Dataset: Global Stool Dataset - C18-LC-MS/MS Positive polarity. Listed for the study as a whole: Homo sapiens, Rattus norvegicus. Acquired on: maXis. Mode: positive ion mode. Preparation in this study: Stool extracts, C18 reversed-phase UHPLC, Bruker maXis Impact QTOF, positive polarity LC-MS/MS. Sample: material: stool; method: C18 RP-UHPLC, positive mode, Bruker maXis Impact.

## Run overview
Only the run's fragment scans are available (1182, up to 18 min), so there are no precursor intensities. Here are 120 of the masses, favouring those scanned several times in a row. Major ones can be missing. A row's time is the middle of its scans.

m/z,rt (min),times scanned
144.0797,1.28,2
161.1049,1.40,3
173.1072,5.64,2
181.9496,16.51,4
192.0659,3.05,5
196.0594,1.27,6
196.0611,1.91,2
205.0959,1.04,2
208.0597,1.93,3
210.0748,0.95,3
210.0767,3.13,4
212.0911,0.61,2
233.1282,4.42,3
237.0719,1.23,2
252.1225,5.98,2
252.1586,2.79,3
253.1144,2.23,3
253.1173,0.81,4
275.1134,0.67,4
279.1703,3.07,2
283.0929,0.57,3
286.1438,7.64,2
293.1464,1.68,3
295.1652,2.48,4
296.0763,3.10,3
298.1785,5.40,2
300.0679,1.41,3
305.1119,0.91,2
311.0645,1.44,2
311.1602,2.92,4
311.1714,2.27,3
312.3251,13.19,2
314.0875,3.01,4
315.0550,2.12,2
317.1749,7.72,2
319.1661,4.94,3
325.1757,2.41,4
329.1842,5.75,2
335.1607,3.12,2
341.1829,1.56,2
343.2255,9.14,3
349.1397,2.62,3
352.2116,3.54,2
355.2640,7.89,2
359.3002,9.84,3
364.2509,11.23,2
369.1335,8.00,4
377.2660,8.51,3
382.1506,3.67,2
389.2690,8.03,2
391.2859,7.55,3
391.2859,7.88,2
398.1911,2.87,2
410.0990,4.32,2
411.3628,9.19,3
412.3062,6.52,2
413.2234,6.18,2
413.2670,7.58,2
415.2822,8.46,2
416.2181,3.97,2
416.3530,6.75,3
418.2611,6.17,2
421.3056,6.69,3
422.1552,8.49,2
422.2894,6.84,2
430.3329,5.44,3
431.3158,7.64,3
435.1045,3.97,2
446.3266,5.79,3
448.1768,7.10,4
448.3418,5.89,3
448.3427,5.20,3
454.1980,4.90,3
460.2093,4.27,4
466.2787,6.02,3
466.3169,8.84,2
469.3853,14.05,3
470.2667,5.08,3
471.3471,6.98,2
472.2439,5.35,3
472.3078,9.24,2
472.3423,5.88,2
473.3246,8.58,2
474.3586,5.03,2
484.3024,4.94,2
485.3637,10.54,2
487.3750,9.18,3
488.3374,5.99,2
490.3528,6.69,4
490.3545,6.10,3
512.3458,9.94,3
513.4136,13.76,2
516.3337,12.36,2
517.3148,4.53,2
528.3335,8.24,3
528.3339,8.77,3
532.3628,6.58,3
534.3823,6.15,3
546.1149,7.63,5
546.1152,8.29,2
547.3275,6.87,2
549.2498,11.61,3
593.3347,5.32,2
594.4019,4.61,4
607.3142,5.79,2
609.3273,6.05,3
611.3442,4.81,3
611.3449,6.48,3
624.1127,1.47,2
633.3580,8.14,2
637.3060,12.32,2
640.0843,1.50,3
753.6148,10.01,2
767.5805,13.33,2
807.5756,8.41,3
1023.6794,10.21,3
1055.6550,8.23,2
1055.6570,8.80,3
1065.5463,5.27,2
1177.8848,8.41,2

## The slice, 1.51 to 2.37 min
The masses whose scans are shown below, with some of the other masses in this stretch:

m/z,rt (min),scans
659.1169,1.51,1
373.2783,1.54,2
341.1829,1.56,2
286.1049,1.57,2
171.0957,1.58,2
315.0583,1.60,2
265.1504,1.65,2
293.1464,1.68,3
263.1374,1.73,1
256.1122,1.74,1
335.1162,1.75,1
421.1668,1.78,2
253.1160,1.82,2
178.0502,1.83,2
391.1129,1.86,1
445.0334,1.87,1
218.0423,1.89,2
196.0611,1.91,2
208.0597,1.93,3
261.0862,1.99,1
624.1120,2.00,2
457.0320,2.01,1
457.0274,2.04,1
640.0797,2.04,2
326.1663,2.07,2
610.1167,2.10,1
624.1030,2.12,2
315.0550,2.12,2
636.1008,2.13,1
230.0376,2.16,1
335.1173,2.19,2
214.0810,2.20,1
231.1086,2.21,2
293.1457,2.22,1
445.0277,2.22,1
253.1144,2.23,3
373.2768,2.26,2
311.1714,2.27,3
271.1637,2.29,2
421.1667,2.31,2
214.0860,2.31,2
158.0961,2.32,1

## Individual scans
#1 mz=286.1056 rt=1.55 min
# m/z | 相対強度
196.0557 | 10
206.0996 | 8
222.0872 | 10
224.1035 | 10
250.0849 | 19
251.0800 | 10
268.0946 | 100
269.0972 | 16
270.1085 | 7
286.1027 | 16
Ion formula probably C16H16NO4+. Confidence 0.68.
Peak assignments:
  250.0849 C16H12NO2+
  268.0946 C16H14NO3+

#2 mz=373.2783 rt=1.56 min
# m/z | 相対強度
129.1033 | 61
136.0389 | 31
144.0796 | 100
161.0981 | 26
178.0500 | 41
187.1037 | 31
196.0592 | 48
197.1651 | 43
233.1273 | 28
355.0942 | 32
Formula: undetermined. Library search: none.

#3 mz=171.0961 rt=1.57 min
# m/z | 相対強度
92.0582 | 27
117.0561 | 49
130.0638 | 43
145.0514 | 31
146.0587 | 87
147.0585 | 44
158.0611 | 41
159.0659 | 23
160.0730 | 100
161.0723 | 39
Formula: undetermined. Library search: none.

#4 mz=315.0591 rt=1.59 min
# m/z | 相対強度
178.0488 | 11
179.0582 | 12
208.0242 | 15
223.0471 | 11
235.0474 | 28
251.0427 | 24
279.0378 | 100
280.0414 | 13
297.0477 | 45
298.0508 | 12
Likely formula C15H10N2O6 ([M+H]+, ion C15H11N2O6+). A better scan would help confirm this. Confidence 0.76.
Peak assignments:
  178.0488 C9H8NO3+
  208.0242 C9H6NO5+
  297.0477 C15H9N2O5+

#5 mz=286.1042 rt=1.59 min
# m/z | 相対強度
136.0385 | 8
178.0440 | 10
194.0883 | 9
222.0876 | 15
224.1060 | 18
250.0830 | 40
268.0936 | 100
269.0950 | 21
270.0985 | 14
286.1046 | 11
Precursor loses H2O to 268.0936, 2 H2O to 250.0830, CH2O2 + H2O to 222.0876. Candidate ion formulas, none certain: C11H16N3O6+, score 0.52. Top candidate: [M+H]+ of C11H15N3O6. Assuming C11H16N3O6+: peaks explained: 268.0936 C11H14N3O5+, 250.0830 C11H12N3O4+, 222.0876 C10H12N3O3+, 178.0440 C4H8N3O5+, 136.0385 C7H6NO2+. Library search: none.

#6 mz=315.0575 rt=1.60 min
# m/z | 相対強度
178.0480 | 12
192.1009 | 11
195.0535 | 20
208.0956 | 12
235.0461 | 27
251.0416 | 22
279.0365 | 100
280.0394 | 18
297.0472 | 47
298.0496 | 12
Precursor loses H2O to 297.0472, 2 H2O to 279.0365, CH2O2 + H2O to 251.0416. Candidate ion formulas, none certain: C13H10F3N2O4+, score 0.11. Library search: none.

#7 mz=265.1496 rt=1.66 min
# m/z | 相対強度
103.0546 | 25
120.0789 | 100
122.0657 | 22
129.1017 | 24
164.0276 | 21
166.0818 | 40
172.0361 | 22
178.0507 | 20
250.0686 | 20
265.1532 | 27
Formula: undetermined. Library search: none.

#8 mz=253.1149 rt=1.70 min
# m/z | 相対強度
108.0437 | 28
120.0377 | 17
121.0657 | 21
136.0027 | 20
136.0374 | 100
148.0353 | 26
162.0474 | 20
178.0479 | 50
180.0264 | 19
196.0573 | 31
Formula: undetermined. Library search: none.

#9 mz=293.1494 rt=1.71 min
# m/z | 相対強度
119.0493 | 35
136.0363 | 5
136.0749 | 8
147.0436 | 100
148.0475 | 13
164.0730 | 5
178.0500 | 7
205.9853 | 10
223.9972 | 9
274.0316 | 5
Ion formula C15H21N2O4+; adduct and structure open. Confidence 0.99.
Peak assignments:
  119.0493 C8H7O+
  136.0749 C8H10NO+
  147.0436 C9H7O2+
  178.0500 C9H8NO3+
Chance of each structure for C15H20N2O4 [M+H]+:
  NC(CCCCNC(=O)C=Cc1ccc(O)cc1)C(=O)O (in silico) (7%)
  NCCCCC(NC(=O)C=Cc1ccc(O)cc1)C(=O)O (in silico) (3%)
  other (90%)

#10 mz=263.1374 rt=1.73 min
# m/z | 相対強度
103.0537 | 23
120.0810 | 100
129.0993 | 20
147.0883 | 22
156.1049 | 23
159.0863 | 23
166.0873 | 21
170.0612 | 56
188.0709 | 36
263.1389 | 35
Ion formula probably C14H19N2O3+. A better scan would help confirm this.

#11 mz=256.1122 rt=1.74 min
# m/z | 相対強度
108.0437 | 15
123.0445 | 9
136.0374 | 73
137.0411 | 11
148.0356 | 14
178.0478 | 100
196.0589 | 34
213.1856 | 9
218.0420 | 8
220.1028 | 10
By mass alone: 123.0445 C7H7O2+. Formula: undetermined. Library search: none.

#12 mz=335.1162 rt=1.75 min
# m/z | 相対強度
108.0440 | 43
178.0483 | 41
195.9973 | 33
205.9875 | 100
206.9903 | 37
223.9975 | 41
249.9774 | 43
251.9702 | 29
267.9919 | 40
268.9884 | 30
Formula: undetermined. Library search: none.

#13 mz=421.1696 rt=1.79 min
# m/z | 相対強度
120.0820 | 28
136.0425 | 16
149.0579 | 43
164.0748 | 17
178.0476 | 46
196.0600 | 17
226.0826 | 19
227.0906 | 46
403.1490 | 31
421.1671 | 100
Formula: undetermined. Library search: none.

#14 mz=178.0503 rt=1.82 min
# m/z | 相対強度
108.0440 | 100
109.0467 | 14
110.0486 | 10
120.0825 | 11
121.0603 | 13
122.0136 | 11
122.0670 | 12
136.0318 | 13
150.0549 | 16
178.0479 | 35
Likely formula C9H7NO3 ([M+H]+, ion C9H8NO3+).

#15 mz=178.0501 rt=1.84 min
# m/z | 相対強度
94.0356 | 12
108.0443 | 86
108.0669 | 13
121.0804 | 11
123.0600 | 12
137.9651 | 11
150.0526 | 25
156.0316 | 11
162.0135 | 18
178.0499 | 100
Likely formula C9H7NO3 ([M+H]+, ion C9H8NO3+).

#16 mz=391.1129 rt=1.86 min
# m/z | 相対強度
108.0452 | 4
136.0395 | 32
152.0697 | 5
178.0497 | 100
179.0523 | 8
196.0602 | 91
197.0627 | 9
Ion formula C18H19N2O8+; adduct and structure open. Confidence 1.00.
Peak assignments:
  108.0452 C6H6NO+
  136.0395 C7H6NO2+
  152.0697 C8H10NO2+
  178.0497 C9H8NO3+
  196.0602 C9H10NO4+

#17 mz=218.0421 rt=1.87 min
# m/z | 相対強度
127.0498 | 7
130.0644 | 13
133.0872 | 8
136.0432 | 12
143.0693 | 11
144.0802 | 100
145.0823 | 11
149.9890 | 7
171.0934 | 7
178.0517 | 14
Ion formula C9H9NNaO4+; adduct and structure open. Another ion of the same compound would help confirm this. Some main peaks are unassigned, so the spectrum may be mixed.

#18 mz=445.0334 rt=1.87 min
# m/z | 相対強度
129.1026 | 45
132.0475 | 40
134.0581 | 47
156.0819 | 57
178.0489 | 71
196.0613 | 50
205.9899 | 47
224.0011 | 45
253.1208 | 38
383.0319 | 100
Formula: undetermined. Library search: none.

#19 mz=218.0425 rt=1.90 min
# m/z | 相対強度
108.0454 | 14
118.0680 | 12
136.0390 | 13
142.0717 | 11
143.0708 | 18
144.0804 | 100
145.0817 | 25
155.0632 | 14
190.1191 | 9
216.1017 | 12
Ion formula C9H9NNaO4+; adduct and structure open. Another ion of the same compound would help confirm this. Some main peaks are unassigned, so the spectrum may be mixed.

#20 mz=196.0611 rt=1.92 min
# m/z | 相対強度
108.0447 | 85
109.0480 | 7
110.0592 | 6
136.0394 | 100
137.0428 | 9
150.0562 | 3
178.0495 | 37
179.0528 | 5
Tentative: N-Acetyl Mesalazine (C9H9NO4, [M+H]+), CC(=O)Nc1ccc(O)c(C(=O)O)c1, or a close isomer. Belongs to Benzene and substituted derivatives.
Peak assignments:
  108.0447 C6H6NO+
  110.0592 C6H8NO+
  136.0394 C7H6NO2+
  178.0495 C9H8NO3+

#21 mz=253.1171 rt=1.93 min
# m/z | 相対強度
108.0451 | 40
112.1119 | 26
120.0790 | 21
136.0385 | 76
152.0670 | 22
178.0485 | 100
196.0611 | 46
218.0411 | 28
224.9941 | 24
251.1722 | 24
Ion formula probably C12H17N2O4+. A better scan would help confirm this.

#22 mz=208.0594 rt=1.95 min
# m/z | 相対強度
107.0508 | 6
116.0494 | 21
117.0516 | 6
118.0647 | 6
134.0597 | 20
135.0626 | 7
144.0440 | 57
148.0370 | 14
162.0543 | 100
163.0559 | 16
Likely formula C10H9NO4 ([M+H]+, ion C10H10NO4+). Confidence 0.98.
Peak assignments:
  116.0494 C8H6N+
  118.0647 C8H8N+
  134.0597 C8H8NO+
  144.0440 C9H6NO+
  162.0543 C9H8NO2+
Chance of each structure for C10H9NO4 [M+H]+:
  2-(7-hydroxy-2-oxo-1,3-dihydroindol-3-yl)acetic acid, O=C(O)CC1C(=O)Nc2c(O)cccc21 (14%)
  2-(6-hydroxy-2-oxo-1,3-dihydroindol-3-yl)acetic acid, O=C(O)CC1C(=O)Nc2cc(O)ccc21 (5%)
  2-(5-hydroxy-2-oxo-1,3-dihydroindol-3-yl)acetic acid, O=C(O)CC1C(=O)Nc2ccc(O)cc21 (in silico) (3%)
  other (78%)

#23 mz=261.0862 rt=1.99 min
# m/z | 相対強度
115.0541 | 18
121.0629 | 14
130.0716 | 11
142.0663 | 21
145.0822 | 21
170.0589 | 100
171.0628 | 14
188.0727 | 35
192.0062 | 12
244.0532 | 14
Ion formula probably C13H13N2O4+. Some main peaks are unassigned, so the spectrum may be mixed.

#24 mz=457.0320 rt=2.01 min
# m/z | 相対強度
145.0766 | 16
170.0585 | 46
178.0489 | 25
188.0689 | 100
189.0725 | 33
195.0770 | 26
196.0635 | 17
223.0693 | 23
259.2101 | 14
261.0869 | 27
Formula: undetermined. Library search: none.

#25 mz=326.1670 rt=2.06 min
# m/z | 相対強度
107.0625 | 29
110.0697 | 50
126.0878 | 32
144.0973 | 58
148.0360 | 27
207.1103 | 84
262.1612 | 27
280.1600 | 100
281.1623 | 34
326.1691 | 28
Precursor loses CH2O2 to 280.1600. Formula: undetermined. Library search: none.

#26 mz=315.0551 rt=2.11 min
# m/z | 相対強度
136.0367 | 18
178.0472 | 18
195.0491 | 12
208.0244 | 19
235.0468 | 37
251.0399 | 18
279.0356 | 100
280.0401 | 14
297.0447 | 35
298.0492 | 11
Precursor loses H2O to 297.0447, CH2O2 + H2O to 251.0399. Formula: undetermined. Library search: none.

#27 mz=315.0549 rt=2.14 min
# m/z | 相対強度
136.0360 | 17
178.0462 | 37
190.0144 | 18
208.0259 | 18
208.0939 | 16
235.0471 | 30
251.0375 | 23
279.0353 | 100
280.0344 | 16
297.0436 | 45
Precursor loses H2O to 297.0436, CH2O2 + H2O to 251.0375. Candidate ion formulas, none certain: C10H11N4O8+, score 0.09. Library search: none.

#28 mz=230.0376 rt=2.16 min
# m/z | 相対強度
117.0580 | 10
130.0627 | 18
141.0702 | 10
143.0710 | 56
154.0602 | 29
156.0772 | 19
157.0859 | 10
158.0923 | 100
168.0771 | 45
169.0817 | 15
By mass alone: 141.0702 C11H9+. Formula: undetermined. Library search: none.

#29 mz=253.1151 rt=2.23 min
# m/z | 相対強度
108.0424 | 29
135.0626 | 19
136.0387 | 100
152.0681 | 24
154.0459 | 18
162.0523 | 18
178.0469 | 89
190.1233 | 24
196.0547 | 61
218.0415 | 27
Precursor loses C3H9NO2 to 162.0523. Formula: undetermined. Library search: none.

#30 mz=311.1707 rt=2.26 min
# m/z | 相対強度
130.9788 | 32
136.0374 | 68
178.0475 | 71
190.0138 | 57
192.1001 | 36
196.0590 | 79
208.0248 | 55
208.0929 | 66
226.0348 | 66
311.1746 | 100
Formula: undetermined. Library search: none.

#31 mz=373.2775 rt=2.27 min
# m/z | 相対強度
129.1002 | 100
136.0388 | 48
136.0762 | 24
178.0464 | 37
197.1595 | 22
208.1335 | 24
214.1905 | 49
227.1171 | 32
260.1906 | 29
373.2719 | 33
Ion formula probably C18H37N4O4+. A better scan would help confirm this.

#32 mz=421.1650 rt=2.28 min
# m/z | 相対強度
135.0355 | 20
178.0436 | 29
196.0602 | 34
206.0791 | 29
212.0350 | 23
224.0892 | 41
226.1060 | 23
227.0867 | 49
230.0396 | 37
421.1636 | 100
Formula: undetermined. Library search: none.

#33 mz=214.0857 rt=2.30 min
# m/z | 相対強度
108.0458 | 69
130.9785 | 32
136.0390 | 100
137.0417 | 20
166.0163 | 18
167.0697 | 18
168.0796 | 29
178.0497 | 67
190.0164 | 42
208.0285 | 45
Ion formula C13H12NO2+; adduct and structure open. A better scan would help confirm this. Some main peaks are unassigned, so the spectrum may be mixed.

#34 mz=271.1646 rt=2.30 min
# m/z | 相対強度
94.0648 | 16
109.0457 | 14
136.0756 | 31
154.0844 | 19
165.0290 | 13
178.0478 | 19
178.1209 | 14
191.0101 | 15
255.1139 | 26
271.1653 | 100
Ion formula probably C13H23N2O4+. A better scan would help confirm this.

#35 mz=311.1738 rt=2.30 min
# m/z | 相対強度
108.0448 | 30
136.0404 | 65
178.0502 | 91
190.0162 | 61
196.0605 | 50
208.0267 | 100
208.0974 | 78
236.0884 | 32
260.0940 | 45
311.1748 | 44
By mass alone: 108.0448 C6H6NO+. Formula: undetermined. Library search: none.

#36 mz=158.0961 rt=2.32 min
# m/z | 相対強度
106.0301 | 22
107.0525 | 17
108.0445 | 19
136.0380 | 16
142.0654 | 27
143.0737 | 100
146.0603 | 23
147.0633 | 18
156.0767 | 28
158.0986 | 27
Likely formula C11H11N ([M+H]+, ion C11H12N+). Some main peaks are unassigned, so the spectrum may be mixed.

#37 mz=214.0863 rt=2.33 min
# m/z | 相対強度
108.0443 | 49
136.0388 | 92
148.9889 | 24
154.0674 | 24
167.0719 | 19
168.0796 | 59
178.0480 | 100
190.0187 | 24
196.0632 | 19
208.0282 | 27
Ion formula C13H12NO2+; adduct and structure open. A better scan would help confirm this. Some main peaks are unassigned, so the spectrum may be mixed.

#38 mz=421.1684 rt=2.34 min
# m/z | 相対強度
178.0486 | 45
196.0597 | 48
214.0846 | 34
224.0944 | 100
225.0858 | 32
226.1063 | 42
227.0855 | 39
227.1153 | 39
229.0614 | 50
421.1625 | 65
Formula: undetermined. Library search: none.

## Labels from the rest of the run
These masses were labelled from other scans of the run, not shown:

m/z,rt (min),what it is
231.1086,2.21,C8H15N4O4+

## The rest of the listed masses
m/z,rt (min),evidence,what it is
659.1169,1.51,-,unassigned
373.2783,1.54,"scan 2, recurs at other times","unassigned (perhaps background, or a peak's tail)"
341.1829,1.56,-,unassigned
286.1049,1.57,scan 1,tentatively C16H16NO4+
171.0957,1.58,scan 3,unassigned
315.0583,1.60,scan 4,probably C15H10N2O6 [M+H]+
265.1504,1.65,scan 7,unassigned
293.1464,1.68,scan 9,C15H21N2O4+
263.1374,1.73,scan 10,tentatively C14H19N2O3+
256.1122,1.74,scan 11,unassigned
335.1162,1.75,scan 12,unassigned
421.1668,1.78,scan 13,unassigned
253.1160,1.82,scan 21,tentatively C12H17N2O4+
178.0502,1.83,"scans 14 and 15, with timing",probably [M+H-H2O]+ of the molecule that gives 196.0611 (tentatively N-Acetyl Mesalazine or an isomer)
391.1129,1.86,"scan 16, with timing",probably [2M+H]+ of the molecule that gives 196.0611 (tentatively N-Acetyl Mesalazine or an isomer)
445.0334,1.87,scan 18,unassigned
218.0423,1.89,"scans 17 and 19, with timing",probably [M+Na]+ of the molecule that gives 196.0611 (tentatively N-Acetyl Mesalazine or an isomer)
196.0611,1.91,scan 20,"tentatively N-Acetyl Mesalazine or an isomer, C9H9NO4 [M+H]+"
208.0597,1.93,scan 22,probably C10H9NO4 [M+H]+
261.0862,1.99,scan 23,tentatively C13H13N2O4+ (the spectrum may be mixed)
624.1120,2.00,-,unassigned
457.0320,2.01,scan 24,unassigned
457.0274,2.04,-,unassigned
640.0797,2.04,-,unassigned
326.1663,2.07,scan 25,unassigned
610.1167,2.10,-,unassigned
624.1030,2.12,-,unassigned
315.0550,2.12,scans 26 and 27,unassigned
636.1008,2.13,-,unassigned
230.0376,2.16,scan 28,unassigned
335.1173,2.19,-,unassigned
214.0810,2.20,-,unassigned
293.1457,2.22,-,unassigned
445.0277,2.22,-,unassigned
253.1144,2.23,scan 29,unassigned
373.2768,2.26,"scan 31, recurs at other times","tentatively C18H37N4O4+ (perhaps background, or a peak's tail)"
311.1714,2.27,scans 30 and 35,unassigned
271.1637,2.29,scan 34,tentatively C13H23N2O4+
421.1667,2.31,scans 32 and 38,unassigned
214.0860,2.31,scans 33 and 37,probably C13H12NO2+ (the spectrum may be mixed)
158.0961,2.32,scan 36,probably C11H11N [M+H]+ (the spectrum may be mixed)

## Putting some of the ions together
- At 1.91 min, 4 masses probably come from one molecule, tentatively N-Acetyl Mesalazine or an isomer (C9H9NO4): 196.0611 [M+H]+, 218.0423 [M+Na]+, 178.0502 [M+H-H2O]+ and 391.1129 [2M+H]+.